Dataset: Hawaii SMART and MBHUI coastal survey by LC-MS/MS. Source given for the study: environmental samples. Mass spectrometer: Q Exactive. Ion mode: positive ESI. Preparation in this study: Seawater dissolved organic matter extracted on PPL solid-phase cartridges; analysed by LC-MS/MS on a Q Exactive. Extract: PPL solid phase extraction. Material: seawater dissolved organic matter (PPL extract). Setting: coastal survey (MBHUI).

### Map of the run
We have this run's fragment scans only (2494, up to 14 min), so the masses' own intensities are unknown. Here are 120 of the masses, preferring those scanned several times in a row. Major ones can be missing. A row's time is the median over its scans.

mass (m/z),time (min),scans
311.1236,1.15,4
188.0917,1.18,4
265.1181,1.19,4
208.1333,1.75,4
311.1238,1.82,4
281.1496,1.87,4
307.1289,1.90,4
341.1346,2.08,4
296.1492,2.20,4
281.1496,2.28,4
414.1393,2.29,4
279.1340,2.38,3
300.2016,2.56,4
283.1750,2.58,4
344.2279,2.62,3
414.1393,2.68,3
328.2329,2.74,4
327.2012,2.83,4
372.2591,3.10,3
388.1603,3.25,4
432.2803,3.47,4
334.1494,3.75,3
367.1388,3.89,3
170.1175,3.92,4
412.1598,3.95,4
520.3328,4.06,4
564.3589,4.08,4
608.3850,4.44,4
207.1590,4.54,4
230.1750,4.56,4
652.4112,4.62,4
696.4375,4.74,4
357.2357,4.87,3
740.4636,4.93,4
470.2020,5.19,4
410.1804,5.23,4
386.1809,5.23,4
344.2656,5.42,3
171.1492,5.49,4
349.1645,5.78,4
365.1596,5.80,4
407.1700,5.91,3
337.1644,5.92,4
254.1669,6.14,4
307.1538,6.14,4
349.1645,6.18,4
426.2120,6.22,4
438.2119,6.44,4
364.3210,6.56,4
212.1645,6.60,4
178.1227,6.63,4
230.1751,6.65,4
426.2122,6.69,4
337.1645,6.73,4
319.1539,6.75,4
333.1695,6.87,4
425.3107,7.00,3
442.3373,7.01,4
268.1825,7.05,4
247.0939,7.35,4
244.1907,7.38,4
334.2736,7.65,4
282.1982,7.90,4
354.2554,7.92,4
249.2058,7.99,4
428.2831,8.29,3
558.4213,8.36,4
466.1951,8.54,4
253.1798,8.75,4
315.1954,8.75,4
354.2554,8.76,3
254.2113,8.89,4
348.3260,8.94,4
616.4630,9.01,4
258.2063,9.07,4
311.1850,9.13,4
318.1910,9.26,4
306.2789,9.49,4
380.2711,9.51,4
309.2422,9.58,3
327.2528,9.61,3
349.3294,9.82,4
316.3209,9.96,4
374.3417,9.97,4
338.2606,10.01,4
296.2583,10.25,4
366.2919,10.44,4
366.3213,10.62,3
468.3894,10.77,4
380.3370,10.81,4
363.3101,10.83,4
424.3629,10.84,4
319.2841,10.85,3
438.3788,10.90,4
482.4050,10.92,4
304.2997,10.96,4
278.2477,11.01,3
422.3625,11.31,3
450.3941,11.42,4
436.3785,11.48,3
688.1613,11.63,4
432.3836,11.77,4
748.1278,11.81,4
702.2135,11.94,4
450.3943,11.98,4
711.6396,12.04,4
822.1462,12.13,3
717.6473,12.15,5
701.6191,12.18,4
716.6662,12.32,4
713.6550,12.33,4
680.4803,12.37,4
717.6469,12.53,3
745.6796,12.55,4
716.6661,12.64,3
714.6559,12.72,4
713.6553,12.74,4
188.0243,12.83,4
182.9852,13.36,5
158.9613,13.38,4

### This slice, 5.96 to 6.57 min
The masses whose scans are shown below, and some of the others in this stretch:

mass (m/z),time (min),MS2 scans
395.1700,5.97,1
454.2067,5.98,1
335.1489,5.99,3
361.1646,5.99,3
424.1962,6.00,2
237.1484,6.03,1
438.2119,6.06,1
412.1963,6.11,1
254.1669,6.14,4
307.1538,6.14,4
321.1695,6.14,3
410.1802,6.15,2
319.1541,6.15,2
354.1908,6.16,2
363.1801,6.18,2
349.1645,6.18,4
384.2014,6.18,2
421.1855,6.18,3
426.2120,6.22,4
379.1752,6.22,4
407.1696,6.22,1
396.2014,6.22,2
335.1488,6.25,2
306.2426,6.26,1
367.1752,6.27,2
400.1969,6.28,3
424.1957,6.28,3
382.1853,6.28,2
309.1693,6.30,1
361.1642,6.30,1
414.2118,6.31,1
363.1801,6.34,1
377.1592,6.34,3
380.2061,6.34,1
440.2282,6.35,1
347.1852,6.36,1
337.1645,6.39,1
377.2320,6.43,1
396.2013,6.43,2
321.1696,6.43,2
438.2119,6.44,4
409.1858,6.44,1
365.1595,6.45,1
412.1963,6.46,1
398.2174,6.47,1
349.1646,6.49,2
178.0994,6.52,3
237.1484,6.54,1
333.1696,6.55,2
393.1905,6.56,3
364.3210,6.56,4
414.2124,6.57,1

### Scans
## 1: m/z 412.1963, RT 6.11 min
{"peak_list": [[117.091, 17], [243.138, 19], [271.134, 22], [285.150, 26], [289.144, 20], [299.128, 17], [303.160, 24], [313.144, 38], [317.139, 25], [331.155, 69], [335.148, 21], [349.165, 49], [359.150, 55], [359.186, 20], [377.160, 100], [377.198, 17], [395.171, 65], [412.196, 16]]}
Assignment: Ion C20H30NO8+, likely [M+NH4]+ of C20H26O8; structure open.
Annotated peaks:
  117.091 = C6H13O2+
  271.134 = C17H19O3+
  285.150 = C18H21O3+
  289.144 = C17H21O4+
  299.128 = C18H19O4+
  303.160 = C18H23O4+
  313.144 = C19H21O4+
  317.139 = C18H21O5+
  331.155 = C19H23O5+
  349.165 = C19H25O6+ (loss of CH5NO2)
  359.150 = C20H23O6+ (loss of 2 H2O + NH3)
  377.160 = C20H25O7+ (loss of H2O + NH3)
  395.171 = C20H27O8+ (loss of NH3)
  412.196 = C20H30NO8+ (precursor)

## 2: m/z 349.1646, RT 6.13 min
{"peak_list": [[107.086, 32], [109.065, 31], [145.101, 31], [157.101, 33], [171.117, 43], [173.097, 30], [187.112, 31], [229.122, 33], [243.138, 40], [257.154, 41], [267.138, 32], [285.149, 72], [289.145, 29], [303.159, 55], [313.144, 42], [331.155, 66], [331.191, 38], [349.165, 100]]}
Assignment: The ion is C19H25O6+.
Annotated peaks:
  107.086 = C8H11+
  109.065 = C7H9O+
  145.101 = C11H13+
  157.101 = C12H13+
  171.117 = C13H15+
  173.097 = C12H13O+
  187.112 = C13H15O+
  229.122 = C15H17O2+
  243.138 = C16H19O2+
  257.154 = C17H21O2+ (loss of C2H4O4)
  267.138 = C18H19O2+
  285.149 = C18H21O3+ (loss of CH2O2 + H2O)
  289.145 = C17H21O4+ (loss of C2H4O2)
  303.159 = C18H23O4+ (loss of CH2O2)
  313.144 = C19H21O4+ (loss of 2 H2O)
  331.155 = C19H23O5+ (loss of H2O)
  349.165 = C19H25O6+ (precursor)

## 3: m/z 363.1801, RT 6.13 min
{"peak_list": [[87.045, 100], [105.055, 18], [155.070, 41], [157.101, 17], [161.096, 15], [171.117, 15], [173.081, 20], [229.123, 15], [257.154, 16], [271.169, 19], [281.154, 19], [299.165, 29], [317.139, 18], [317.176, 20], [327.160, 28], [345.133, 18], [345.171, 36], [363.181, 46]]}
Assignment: The ion is C20H27O6+.
Annotated peaks:
  87.045 = C4H7O2+
  105.055 = C4H9O3+
  155.070 = C8H11O3+
  157.101 = C12H13+
  161.096 = C11H13O+
  171.117 = C13H15+
  173.081 = C8H13O4+
  229.123 = C15H17O2+
  257.154 = C17H21O2+
  281.154 = C19H21O2+
  299.165 = C19H23O3+ (loss of CH2O2 + H2O)
  317.139 = C18H21O5+ (loss of C2H6O)
  317.176 = C19H25O4+ (loss of CH2O2)
  327.160 = C20H23O4+ (loss of 2 H2O)
  345.171 = C20H25O5+ (loss of H2O)
  363.181 = C20H27O6+ (precursor)

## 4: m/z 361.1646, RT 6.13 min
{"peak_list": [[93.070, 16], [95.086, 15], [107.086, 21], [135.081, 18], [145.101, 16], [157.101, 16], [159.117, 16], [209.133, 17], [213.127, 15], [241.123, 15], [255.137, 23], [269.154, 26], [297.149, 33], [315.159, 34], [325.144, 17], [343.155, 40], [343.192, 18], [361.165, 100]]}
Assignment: The ion is C20H25O6+.
Annotated peaks:
  93.070 = C7H9+
  95.086 = C7H11+
  107.086 = C8H11+
  135.081 = C9H11O+
  145.101 = C11H13+
  157.101 = C12H13+
  159.117 = C12H15+
  209.133 = C16H17+
  213.127 = C15H17O+
  241.123 = C16H17O2+
  269.154 = C18H21O2+ (loss of C2H4O4)
  297.149 = C19H21O3+ (loss of CH2O2 + H2O)
  315.159 = C19H23O4+ (loss of CH2O2)
  325.144 = C20H21O4+ (loss of 2 H2O)
  343.155 = C20H23O5+ (loss of H2O)
  361.165 = C20H25O6+ (precursor)

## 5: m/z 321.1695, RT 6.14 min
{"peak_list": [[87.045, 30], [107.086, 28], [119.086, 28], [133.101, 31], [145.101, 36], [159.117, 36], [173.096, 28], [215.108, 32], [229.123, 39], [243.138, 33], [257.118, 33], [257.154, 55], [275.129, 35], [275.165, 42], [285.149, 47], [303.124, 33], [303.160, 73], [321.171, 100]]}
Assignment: Ion C18H25O5+, likely [M+H]+ of C18H24O5; structure open.
Annotated peaks:
  87.045 = C4H7O2+
  107.086 = C8H11+
  119.086 = C9H11+
  133.101 = C10H13+
  145.101 = C11H13+
  159.117 = C12H15+
  173.096 = C12H13O+
  215.108 = C14H15O2+
  229.123 = C15H17O2+ (loss of C3H8O3)
  243.138 = C16H19O2+ (loss of C2H6O3)
  257.118 = C16H17O3+
  257.154 = C17H21O2+ (loss of CH2O2 + H2O)
  275.129 = C16H19O4+ (loss of C2H6O)
  275.165 = C17H23O3+ (loss of CH2O2)
  285.149 = C18H21O3+ (loss of 2 H2O)
  303.160 = C18H23O4+ (loss of H2O)
  321.171 = C18H25O5+ (precursor)

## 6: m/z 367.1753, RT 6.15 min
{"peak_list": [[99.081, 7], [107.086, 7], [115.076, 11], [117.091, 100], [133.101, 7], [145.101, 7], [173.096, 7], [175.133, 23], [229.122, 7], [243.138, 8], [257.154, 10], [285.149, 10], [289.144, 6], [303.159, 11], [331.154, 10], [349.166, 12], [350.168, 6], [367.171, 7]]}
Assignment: Ion C19H27O7+, likely [M+H]+ of C19H26O7; structure open.
Annotated peaks:
  99.081 = C6H11O+
  107.086 = C8H11+
  115.076 = C6H11O2+
  117.091 = C6H13O2+
  133.101 = C10H13+
  145.101 = C11H13+
  173.096 = C12H13O+
  175.133 = C9H19O3+
  229.122 = C15H17O2+
  243.138 = C16H19O2+
  257.154 = C17H21O2+
  285.149 = C18H21O3+
  289.144 = C17H21O4+ (loss of C2H6O3)
  303.159 = C18H23O4+ (loss of CH2O2 + H2O)
  349.166 = C19H25O6+ (loss of H2O)

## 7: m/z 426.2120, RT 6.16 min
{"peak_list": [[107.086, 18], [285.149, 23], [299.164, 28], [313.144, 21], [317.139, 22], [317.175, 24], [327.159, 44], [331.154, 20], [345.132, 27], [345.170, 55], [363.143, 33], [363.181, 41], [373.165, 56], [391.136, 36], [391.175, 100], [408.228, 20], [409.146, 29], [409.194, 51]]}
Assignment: Ion C21H32NO8+, likely [M+NH4]+ of C21H28O8; structure open.
Annotated peaks:
  107.086 = C8H11+
  285.149 = C18H21O3+
  299.164 = C19H23O3+
  313.144 = C19H21O4+
  317.139 = C18H21O5+
  317.175 = C19H25O4+
  331.154 = C19H23O5+
  345.170 = C20H25O5+
  363.181 = C20H27O6+ (loss of CH5NO2)
  391.175 = C21H27O7+ (loss of H2O + NH3)

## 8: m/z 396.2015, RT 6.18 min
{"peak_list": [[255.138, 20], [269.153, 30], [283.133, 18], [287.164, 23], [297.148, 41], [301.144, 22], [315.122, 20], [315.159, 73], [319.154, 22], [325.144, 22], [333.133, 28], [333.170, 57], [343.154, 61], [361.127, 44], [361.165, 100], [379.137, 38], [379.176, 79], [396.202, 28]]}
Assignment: Ion C20H30NO7+, likely [M+NH4]+ of C20H26O7; structure open.
Annotated peaks:
  255.138 = C17H19O2+
  283.133 = C18H19O3+
  287.164 = C18H23O3+
  301.144 = C18H21O4+
  319.154 = C18H23O5+ (loss of C2H7NO2)
  325.144 = C20H21O4+
  333.170 = C19H25O5+ (loss of CH5NO2)
  361.165 = C20H25O6+ (loss of H2O + NH3)
  379.176 = C20H27O7+ (loss of NH3)
  396.202 = C20H30NO7+ (precursor)

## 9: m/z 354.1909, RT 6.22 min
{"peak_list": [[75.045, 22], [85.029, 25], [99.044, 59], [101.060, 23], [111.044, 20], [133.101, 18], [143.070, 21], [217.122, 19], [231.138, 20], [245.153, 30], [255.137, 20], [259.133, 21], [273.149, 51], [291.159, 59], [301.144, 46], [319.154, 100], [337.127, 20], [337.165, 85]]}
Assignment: The ion is C18H28NO6+.
Annotated peaks:
  75.045 = C3H7O2+
  85.029 = C4H5O2+
  99.044 = C5H7O2+
  101.060 = C5H9O2+
  111.044 = C6H7O2+
  133.101 = C10H13+
  143.070 = C7H11O3+
  217.122 = C14H17O2+
  231.138 = C15H19O2+
  245.153 = C16H21O2+
  259.133 = C16H19O3+
  273.149 = C17H21O3+
  291.159 = C17H23O4+ (loss of CH5NO2)
  301.144 = C18H21O4+ (loss of 2 H2O + NH3)
  319.154 = C18H23O5+ (loss of H2O + NH3)
  337.165 = C18H25O6+ (loss of NH3)

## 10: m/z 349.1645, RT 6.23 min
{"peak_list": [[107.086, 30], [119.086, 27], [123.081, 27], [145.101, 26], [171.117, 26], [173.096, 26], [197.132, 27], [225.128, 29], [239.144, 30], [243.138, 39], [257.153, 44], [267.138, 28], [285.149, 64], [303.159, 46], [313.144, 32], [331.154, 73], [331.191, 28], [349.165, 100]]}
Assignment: The ion is C19H25O6+.
Annotated peaks:
  107.086 = C8H11+
  119.086 = C9H11+
  123.081 = C8H11O+
  145.101 = C11H13+
  171.117 = C13H15+
  173.096 = C12H13O+
  225.128 = C16H17O+
  239.144 = C17H19O+
  243.138 = C16H19O2+
  267.138 = C18H19O2+
  285.149 = C18H21O3+ (loss of CH2O2 + H2O)
  303.159 = C18H23O4+ (loss of CH2O2)
  313.144 = C19H21O4+ (loss of 2 H2O)
  331.154 = C19H23O5+ (loss of H2O)
  349.165 = C19H25O6+ (precursor)

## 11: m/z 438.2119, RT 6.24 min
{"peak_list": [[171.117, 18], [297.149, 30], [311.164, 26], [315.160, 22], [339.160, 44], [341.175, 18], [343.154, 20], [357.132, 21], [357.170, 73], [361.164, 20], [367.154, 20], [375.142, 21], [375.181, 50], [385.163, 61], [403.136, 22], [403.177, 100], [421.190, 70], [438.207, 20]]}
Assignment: Ion C22H32NO8+, likely [M+NH4]+ of C22H28O8; structure open.
Annotated peaks:
  171.117 = C13H15+
  297.149 = C19H21O3+
  311.164 = C20H23O3+
  315.160 = C19H23O4+
  339.160 = C21H23O4+
  341.175 = C21H25O4+
  343.154 = C20H23O5+
  357.170 = C21H25O5+
  375.181 = C21H27O6+ (loss of CH5NO2)
  403.177 = C22H27O7+ (loss of H2O + NH3)

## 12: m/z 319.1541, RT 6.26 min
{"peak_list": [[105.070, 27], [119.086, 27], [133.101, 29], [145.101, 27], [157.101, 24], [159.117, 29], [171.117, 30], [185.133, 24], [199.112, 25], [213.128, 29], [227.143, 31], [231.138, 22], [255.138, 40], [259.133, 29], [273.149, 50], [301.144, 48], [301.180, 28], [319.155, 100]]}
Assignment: The ion is C18H23O5+.
Annotated peaks:
  105.070 = C8H9+
  119.086 = C9H11+
  133.101 = C10H13+
  145.101 = C11H13+
  157.101 = C12H13+
  159.117 = C12H15+
  171.117 = C13H15+
  185.133 = C14H17+
  199.112 = C14H15O+
  213.128 = C15H17O+
  231.138 = C15H19O2+ (loss of C3H4O3)
  255.138 = C17H19O2+ (loss of CH2O2 + H2O)
  259.133 = C16H19O3+ (loss of C2H4O2)
  273.149 = C17H21O3+ (loss of CH2O2)
  301.144 = C18H21O4+ (loss of H2O)
  319.155 = C18H23O5+ (precursor)

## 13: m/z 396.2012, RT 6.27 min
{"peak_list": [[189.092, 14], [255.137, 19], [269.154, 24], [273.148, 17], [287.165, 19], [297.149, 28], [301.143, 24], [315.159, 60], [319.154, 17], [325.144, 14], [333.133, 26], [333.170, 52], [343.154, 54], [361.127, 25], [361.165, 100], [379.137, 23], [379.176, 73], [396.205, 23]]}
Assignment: Ion C20H30NO7+, likely [M+NH4]+ of C20H26O7; structure open.
Annotated peaks:
  189.092 = C12H13O2+
  269.154 = C18H21O2+
  287.165 = C18H23O3+
  297.149 = C19H21O3+
  301.143 = C18H21O4+
  315.159 = C19H23O4+
  319.154 = C18H23O5+ (loss of C2H7NO2)
  325.144 = C20H21O4+
  333.170 = C19H25O5+ (loss of CH5NO2)
  343.154 = C20H23O5+ (loss of 2 H2O + NH3)
  361.165 = C20H25O6+ (loss of H2O + NH3)
  379.176 = C20H27O7+ (loss of NH3)
  396.205 = C20H30NO7+ (precursor)

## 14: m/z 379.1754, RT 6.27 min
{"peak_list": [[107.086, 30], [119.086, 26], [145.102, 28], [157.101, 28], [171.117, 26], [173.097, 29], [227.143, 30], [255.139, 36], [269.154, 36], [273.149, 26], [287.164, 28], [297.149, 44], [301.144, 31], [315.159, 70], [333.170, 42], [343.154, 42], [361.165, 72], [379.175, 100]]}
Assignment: The ion is C20H27O7+.
Annotated peaks:
  107.086 = C8H11+
  119.086 = C9H11+
  145.102 = C11H13+
  157.101 = C12H13+
  171.117 = C13H15+
  173.097 = C12H13O+
  227.143 = C16H19O+
  255.139 = C17H19O2+
  269.154 = C18H21O2+
  273.149 = C17H21O3+
  287.164 = C18H23O3+ (loss of C2H4O4)
  297.149 = C19H21O3+
  301.144 = C18H21O4+ (loss of C2H6O3)
  315.159 = C19H23O4+ (loss of CH2O2 + H2O)
  333.170 = C19H25O5+ (loss of CH2O2)
  343.154 = C20H23O5+ (loss of 2 H2O)
  361.165 = C20H25O6+ (loss of H2O)
  379.175 = C20H27O7+ (precursor)

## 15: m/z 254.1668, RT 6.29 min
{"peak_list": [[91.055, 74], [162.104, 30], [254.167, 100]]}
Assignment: Best ion formula, uncertain: C15H25ClN+. Likely class: Benzene and substituted derivatives.
Annotated peaks:
  91.055 = C7H7+
  162.104 = C8H17ClN+ (loss of C7H8)
  254.167 = C15H25ClN+ (precursor)

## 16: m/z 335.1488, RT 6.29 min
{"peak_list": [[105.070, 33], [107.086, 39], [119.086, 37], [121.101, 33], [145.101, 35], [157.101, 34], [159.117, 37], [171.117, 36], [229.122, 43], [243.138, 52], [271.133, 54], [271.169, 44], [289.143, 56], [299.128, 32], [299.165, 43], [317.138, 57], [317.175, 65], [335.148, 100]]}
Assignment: Ion C18H23O6+, likely [M+H]+ of C18H22O6; structure open.
Annotated peaks:
  105.070 = C8H9+
  107.086 = C8H11+
  119.086 = C9H11+
  121.101 = C9H13+
  145.101 = C11H13+
  157.101 = C12H13+
  159.117 = C12H15+
  171.117 = C13H15+
  229.122 = C15H17O2+
  243.138 = C16H19O2+ (loss of C2H4O4)
  271.133 = C17H19O3+ (loss of CH2O2 + H2O)
  289.143 = C17H21O4+ (loss of CH2O2)
  317.138 = C18H21O5+ (loss of H2O)
  335.148 = C18H23O6+ (precursor)

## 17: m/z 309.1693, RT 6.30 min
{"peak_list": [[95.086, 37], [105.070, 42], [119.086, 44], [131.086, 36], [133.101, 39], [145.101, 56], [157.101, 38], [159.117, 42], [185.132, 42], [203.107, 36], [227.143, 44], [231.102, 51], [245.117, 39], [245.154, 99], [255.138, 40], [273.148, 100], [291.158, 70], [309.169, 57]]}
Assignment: Ion C17H25O5+, likely [M+H]+ of C17H24O5; structure open.
Annotated peaks:
  95.086 = C7H11+
  105.070 = C8H9+
  119.086 = C9H11+
  131.086 = C10H11+
  133.101 = C10H13+
  145.101 = C11H13+
  157.101 = C12H13+
  159.117 = C12H15+
  185.132 = C14H17+
  203.107 = C13H15O2+
  231.102 = C14H15O3+
  245.154 = C16H21O2+ (loss of CH2O2 + H2O)
  255.138 = C17H19O2+ (loss of 3 H2O)
  309.169 = C17H25O5+ (precursor)

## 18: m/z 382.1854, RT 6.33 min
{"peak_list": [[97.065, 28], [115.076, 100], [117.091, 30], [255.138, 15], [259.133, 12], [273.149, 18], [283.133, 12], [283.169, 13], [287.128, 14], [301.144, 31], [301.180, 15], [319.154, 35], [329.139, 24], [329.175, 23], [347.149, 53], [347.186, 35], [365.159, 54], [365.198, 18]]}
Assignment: Ion C19H28NO7+, likely [M+NH4]+ of C19H24O7; structure open.
Annotated peaks:
  97.065 = C6H9O+
  115.076 = C6H11O2+
  117.091 = C6H13O2+
  255.138 = C17H19O2+
  259.133 = C16H19O3+
  273.149 = C17H21O3+
  283.133 = C18H19O3+
  287.128 = C17H19O4+
  301.144 = C18H21O4+
  319.154 = C18H23O5+ (loss of CH5NO2)
  329.139 = C19H21O5+ (loss of 2 H2O + NH3)

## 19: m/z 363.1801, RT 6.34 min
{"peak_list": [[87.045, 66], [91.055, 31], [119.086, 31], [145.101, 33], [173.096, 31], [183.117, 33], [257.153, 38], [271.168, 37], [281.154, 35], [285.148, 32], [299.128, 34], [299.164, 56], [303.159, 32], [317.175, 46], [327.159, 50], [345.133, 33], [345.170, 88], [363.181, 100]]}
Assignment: The ion is C20H27O6+.
Annotated peaks:
  87.045 = C4H7O2+
  91.055 = C7H7+
  119.086 = C9H11+
  145.101 = C11H13+
  173.096 = C12H13O+
  183.117 = C14H15+
  281.154 = C19H21O2+
  299.128 = C18H19O4+
  299.164 = C19H23O3+ (loss of CH2O2 + H2O)
  303.159 = C18H23O4+ (loss of C2H4O2)
  317.175 = C19H25O4+ (loss of CH2O2)
  327.159 = C20H23O4+ (loss of 2 H2O)
  345.170 = C20H25O5+ (loss of H2O)
  363.181 = C20H27O6+ (precursor)

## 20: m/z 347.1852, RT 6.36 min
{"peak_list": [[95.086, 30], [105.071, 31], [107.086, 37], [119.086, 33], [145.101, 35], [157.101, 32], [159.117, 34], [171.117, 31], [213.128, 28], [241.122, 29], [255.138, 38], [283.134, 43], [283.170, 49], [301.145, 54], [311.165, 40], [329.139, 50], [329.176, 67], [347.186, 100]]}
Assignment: The ion is C20H27O5+.
Annotated peaks:
  95.086 = C7H11+
  105.071 = C8H9+
  107.086 = C8H11+
  119.086 = C9H11+
  145.101 = C11H13+
  157.101 = C12H13+
  159.117 = C12H15+
  171.117 = C13H15+
  213.128 = C15H17O+
  255.138 = C17H19O2+ (loss of C3H8O3)
  283.134 = C18H19O3+
  283.170 = C19H23O2+ (loss of CH2O2 + H2O)
  301.145 = C18H21O4+ (loss of C2H6O)
  311.165 = C20H23O3+ (loss of 2 H2O)
  329.176 = C20H25O4+ (loss of H2O)
  347.186 = C20H27O5+ (precursor)

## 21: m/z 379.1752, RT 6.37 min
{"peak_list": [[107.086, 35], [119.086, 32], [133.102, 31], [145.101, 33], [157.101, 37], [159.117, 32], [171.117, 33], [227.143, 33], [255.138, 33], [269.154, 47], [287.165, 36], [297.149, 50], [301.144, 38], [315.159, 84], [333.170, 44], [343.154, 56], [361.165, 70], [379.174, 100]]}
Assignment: The ion is C20H27O7+.
Annotated peaks:
  107.086 = C8H11+
  119.086 = C9H11+
  133.102 = C10H13+
  145.101 = C11H13+
  157.101 = C12H13+
  159.117 = C12H15+
  171.117 = C13H15+
  255.138 = C17H19O2+
  269.154 = C18H21O2+
  287.165 = C18H23O3+ (loss of C2H4O4)
  297.149 = C19H21O3+
  301.144 = C18H21O4+ (loss of C2H6O3)
  315.159 = C19H23O4+ (loss of CH2O2 + H2O)
  333.170 = C19H25O5+ (loss of CH2O2)
  343.154 = C20H23O5+ (loss of 2 H2O)
  361.165 = C20H25O6+ (loss of H2O)
  379.174 = C20H27O7+ (precursor)

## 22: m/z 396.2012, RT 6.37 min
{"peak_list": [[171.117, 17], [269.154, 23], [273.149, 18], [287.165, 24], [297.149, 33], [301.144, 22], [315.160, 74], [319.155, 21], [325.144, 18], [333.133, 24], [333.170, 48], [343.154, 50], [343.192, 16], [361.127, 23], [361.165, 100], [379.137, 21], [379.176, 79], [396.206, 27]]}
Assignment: Ion C20H30NO7+, likely [M+NH4]+ of C20H26O7; structure open.
Annotated peaks:
  171.117 = C13H15+
  269.154 = C18H21O2+
  273.149 = C17H21O3+
  287.165 = C18H23O3+
  297.149 = C19H21O3+
  301.144 = C18H21O4+
  315.160 = C19H23O4+
  319.155 = C18H23O5+ (loss of C2H7NO2)
  325.144 = C20H21O4+
  333.170 = C19H25O5+ (loss of CH5NO2)
  343.154 = C20H23O5+ (loss of 2 H2O + NH3)
  361.165 = C20H25O6+ (loss of H2O + NH3)
  379.176 = C20H27O7+ (loss of NH3)
  396.206 = C20H30NO7+ (precursor)

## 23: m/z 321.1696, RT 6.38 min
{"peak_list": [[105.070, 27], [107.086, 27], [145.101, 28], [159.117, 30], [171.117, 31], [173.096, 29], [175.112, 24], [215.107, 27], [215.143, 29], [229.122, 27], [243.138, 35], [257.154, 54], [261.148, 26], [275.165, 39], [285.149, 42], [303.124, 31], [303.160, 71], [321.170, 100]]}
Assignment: The ion is C18H25O5+.
Annotated peaks:
  105.070 = C8H9+
  107.086 = C8H11+
  145.101 = C11H13+
  159.117 = C12H15+
  171.117 = C13H15+
  173.096 = C12H13O+
  175.112 = C12H15O+
  215.107 = C14H15O2+
  215.143 = C15H19O+
  229.122 = C15H17O2+ (loss of C3H8O3)
  243.138 = C16H19O2+ (loss of C2H6O3)
  257.154 = C17H21O2+ (loss of CH2O2 + H2O)
  275.165 = C17H23O3+ (loss of CH2O2)
  285.149 = C18H21O3+ (loss of 2 H2O)
  303.160 = C18H23O4+ (loss of H2O)
  321.170 = C18H25O5+ (precursor)

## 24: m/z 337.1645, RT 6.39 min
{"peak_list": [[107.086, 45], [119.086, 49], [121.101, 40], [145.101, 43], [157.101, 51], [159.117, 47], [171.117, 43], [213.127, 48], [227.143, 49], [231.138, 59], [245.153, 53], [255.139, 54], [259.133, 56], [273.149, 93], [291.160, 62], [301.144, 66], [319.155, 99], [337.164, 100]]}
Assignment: The ion is C18H25O6+.
Annotated peaks:
  107.086 = C8H11+
  119.086 = C9H11+
  121.101 = C9H13+
  145.101 = C11H13+
  157.101 = C12H13+
  159.117 = C12H15+
  171.117 = C13H15+
  213.127 = C15H17O+
  227.143 = C16H19O+
  231.138 = C15H19O2+
  255.139 = C17H19O2+
  273.149 = C17H21O3+ (loss of CH2O2 + H2O)
  291.160 = C17H23O4+ (loss of CH2O2)
  301.144 = C18H21O4+ (loss of 2 H2O)
  319.155 = C18H23O5+ (loss of H2O)
  337.164 = C18H25O6+ (precursor)

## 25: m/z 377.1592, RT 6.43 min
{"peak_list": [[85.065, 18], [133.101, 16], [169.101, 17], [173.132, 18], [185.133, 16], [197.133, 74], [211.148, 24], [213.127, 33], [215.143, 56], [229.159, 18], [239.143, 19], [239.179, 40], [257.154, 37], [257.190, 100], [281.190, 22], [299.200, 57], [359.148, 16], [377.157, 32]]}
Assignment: The ion is C20H25O7+.
Annotated peaks:
  85.065 = C5H9O+
  133.101 = C10H13+
  169.101 = C13H13+
  173.132 = C13H17+
  185.133 = C14H17+
  197.133 = C15H17+
  211.148 = C16H19+
  213.127 = C15H17O+
  215.143 = C15H19O+
  229.159 = C16H21O+
  239.143 = C17H19O+
  257.154 = C17H21O2+
  377.157 = C20H25O7+ (precursor)

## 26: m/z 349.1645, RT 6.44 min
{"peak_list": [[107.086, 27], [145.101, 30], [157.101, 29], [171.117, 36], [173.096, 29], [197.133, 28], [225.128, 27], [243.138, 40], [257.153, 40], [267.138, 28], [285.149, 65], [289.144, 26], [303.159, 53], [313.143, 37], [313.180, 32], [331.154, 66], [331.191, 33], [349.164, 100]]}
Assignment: The ion is C19H25O6+.
Annotated peaks:
  107.086 = C8H11+
  145.101 = C11H13+
  157.101 = C12H13+
  171.117 = C13H15+
  173.096 = C12H13O+
  197.133 = C15H17+
  225.128 = C16H17O+
  267.138 = C18H19O2+
  285.149 = C18H21O3+ (loss of CH2O2 + H2O)
  289.144 = C17H21O4+ (loss of C2H4O2)
  303.159 = C18H23O4+ (loss of CH2O2)
  331.154 = C19H23O5+ (loss of H2O)
  349.164 = C19H25O6+ (precursor)

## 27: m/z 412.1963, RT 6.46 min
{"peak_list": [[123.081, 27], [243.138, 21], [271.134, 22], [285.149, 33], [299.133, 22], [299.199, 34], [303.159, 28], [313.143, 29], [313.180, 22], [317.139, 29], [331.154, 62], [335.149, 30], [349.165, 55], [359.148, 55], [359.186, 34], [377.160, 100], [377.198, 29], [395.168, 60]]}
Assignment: Ion C20H30NO8+, likely [M+NH4]+ of C20H26O8; structure open.
Annotated peaks:
  123.081 = C8H11O+
  243.138 = C16H19O2+
  271.134 = C17H19O3+
  285.149 = C18H21O3+
  313.143 = C19H21O4+
  317.139 = C18H21O5+
  331.154 = C19H23O5+
  335.149 = C18H23O6+ (loss of C2H7NO2)
  377.160 = C20H25O7+ (loss of H2O + NH3)

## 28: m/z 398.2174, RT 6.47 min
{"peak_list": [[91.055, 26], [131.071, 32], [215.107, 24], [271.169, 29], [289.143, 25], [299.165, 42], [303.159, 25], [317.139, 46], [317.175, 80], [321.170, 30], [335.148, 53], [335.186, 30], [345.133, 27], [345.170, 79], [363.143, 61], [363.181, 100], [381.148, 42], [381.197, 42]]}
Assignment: Ion C20H32NO7+, likely [M+NH4]+ of C20H28O7; structure open.
Annotated peaks:
  91.055 = C7H7+
  131.071 = C6H11O3+
  215.107 = C14H15O2+
  299.165 = C19H23O3+
  303.159 = C18H23O4+
  317.139 = C18H21O5+
  317.175 = C19H25O4+
  321.170 = C18H25O5+ (loss of C2H7NO2)
  335.186 = C19H27O5+ (loss of CH5NO2)
  345.170 = C20H25O5+ (loss of 2 H2O + NH3)
  363.181 = C20H27O6+ (loss of H2O + NH3)

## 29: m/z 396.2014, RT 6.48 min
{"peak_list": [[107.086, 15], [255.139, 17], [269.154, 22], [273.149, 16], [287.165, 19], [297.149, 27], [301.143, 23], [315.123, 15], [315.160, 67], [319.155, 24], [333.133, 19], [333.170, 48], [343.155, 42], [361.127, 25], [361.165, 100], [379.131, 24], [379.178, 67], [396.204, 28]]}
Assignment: Ion C20H30NO7+, likely [M+NH4]+ of C20H26O7; structure open.
Annotated peaks:
  107.086 = C8H11+
  255.139 = C17H19O2+
  269.154 = C18H21O2+
  273.149 = C17H21O3+
  287.165 = C18H23O3+
  297.149 = C19H21O3+
  301.143 = C18H21O4+
  315.160 = C19H23O4+
  319.155 = C18H23O5+ (loss of C2H7NO2)
  333.170 = C19H25O5+ (loss of CH5NO2)
  343.155 = C20H23O5+ (loss of 2 H2O + NH3)
  361.165 = C20H25O6+ (loss of H2O + NH3)
  396.204 = C20H30NO7+ (precursor)

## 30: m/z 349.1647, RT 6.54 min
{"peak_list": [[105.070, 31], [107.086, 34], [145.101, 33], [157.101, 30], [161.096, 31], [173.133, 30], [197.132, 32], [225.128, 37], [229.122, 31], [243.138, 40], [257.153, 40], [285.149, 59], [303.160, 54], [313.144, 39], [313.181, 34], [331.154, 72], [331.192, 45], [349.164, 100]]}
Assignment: The ion is C19H25O6+.
Annotated peaks:
  105.070 = C8H9+
  107.086 = C8H11+
  145.101 = C11H13+
  157.101 = C12H13+
  161.096 = C11H13O+
  173.133 = C13H17+
  197.132 = C15H17+
  225.128 = C16H17O+
  229.122 = C15H17O2+
  243.138 = C16H19O2+
  257.153 = C17H21O2+ (loss of C2H4O4)
  285.149 = C18H21O3+ (loss of CH2O2 + H2O)
  303.160 = C18H23O4+ (loss of CH2O2)
  313.144 = C19H21O4+ (loss of 2 H2O)
  331.154 = C19H23O5+ (loss of H2O)
  349.164 = C19H25O6+ (precursor)

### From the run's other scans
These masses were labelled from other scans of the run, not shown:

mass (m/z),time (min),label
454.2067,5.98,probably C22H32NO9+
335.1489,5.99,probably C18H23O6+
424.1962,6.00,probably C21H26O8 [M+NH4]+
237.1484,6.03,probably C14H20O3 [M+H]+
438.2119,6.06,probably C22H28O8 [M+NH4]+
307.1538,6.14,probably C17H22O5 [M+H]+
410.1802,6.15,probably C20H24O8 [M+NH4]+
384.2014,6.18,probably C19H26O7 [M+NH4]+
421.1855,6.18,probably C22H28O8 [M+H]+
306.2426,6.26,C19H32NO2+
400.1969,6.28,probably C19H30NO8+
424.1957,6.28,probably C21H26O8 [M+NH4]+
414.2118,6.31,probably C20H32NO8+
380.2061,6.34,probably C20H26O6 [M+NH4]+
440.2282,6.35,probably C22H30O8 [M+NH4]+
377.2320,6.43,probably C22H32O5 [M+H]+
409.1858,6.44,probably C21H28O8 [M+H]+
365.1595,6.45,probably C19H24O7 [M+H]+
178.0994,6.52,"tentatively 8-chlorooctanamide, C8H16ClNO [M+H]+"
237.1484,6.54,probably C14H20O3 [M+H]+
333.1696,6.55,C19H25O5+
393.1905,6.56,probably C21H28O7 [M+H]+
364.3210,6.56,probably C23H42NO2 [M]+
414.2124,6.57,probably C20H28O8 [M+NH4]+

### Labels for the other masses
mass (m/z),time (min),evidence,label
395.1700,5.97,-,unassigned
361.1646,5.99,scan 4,C20H25O6+
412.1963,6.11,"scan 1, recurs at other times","probably C20H26O8 [M+NH4]+ (perhaps background, or a peak's tail)"
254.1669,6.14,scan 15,tentatively C15H25ClN+
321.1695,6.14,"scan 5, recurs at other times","probably C18H24O5 [M+H]+ (perhaps background, or a peak's tail)"
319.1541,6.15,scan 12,C18H23O5+
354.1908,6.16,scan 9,C18H28NO6+
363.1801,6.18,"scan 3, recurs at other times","C20H27O6+ (perhaps background, or a peak's tail)"
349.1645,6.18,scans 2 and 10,C19H25O6+
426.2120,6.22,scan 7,probably C21H28O8 [M+NH4]+
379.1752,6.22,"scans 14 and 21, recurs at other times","C20H27O7+ (perhaps background, or a peak's tail)"
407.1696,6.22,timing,probably [M+H]+ of the molecule that gives 424.1957 (C21H26O8)
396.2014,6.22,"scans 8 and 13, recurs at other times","probably C20H26O7 [M+NH4]+ (perhaps background, or a peak's tail)"
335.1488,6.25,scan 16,probably C18H22O6 [M+H]+
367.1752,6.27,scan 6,probably C19H26O7 [M+H]+
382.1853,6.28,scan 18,probably C19H24O7 [M+NH4]+
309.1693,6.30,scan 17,probably C17H24O5 [M+H]+
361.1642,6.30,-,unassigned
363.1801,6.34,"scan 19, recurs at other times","C20H27O6+ (perhaps background, or a peak's tail)"
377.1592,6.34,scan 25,C20H25O7+
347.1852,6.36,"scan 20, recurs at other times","C20H27O5+ (perhaps background, or a peak's tail)"
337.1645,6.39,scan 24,C18H25O6+
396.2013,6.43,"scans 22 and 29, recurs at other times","probably C20H26O7 [M+NH4]+ (perhaps background, or a peak's tail)"
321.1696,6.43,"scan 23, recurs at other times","C18H25O5+ (perhaps background, or a peak's tail)"
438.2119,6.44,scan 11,probably C22H28O8 [M+NH4]+
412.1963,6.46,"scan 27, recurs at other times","probably C20H26O8 [M+NH4]+ (perhaps background, or a peak's tail)"
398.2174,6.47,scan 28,probably C20H28O7 [M+NH4]+
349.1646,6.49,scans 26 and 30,C19H25O6+

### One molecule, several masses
- At 6.28 min, 2 masses probably come from one molecule, C21H26O8: 424.1957 [M+NH4]+ and 407.1696 [M+H]+.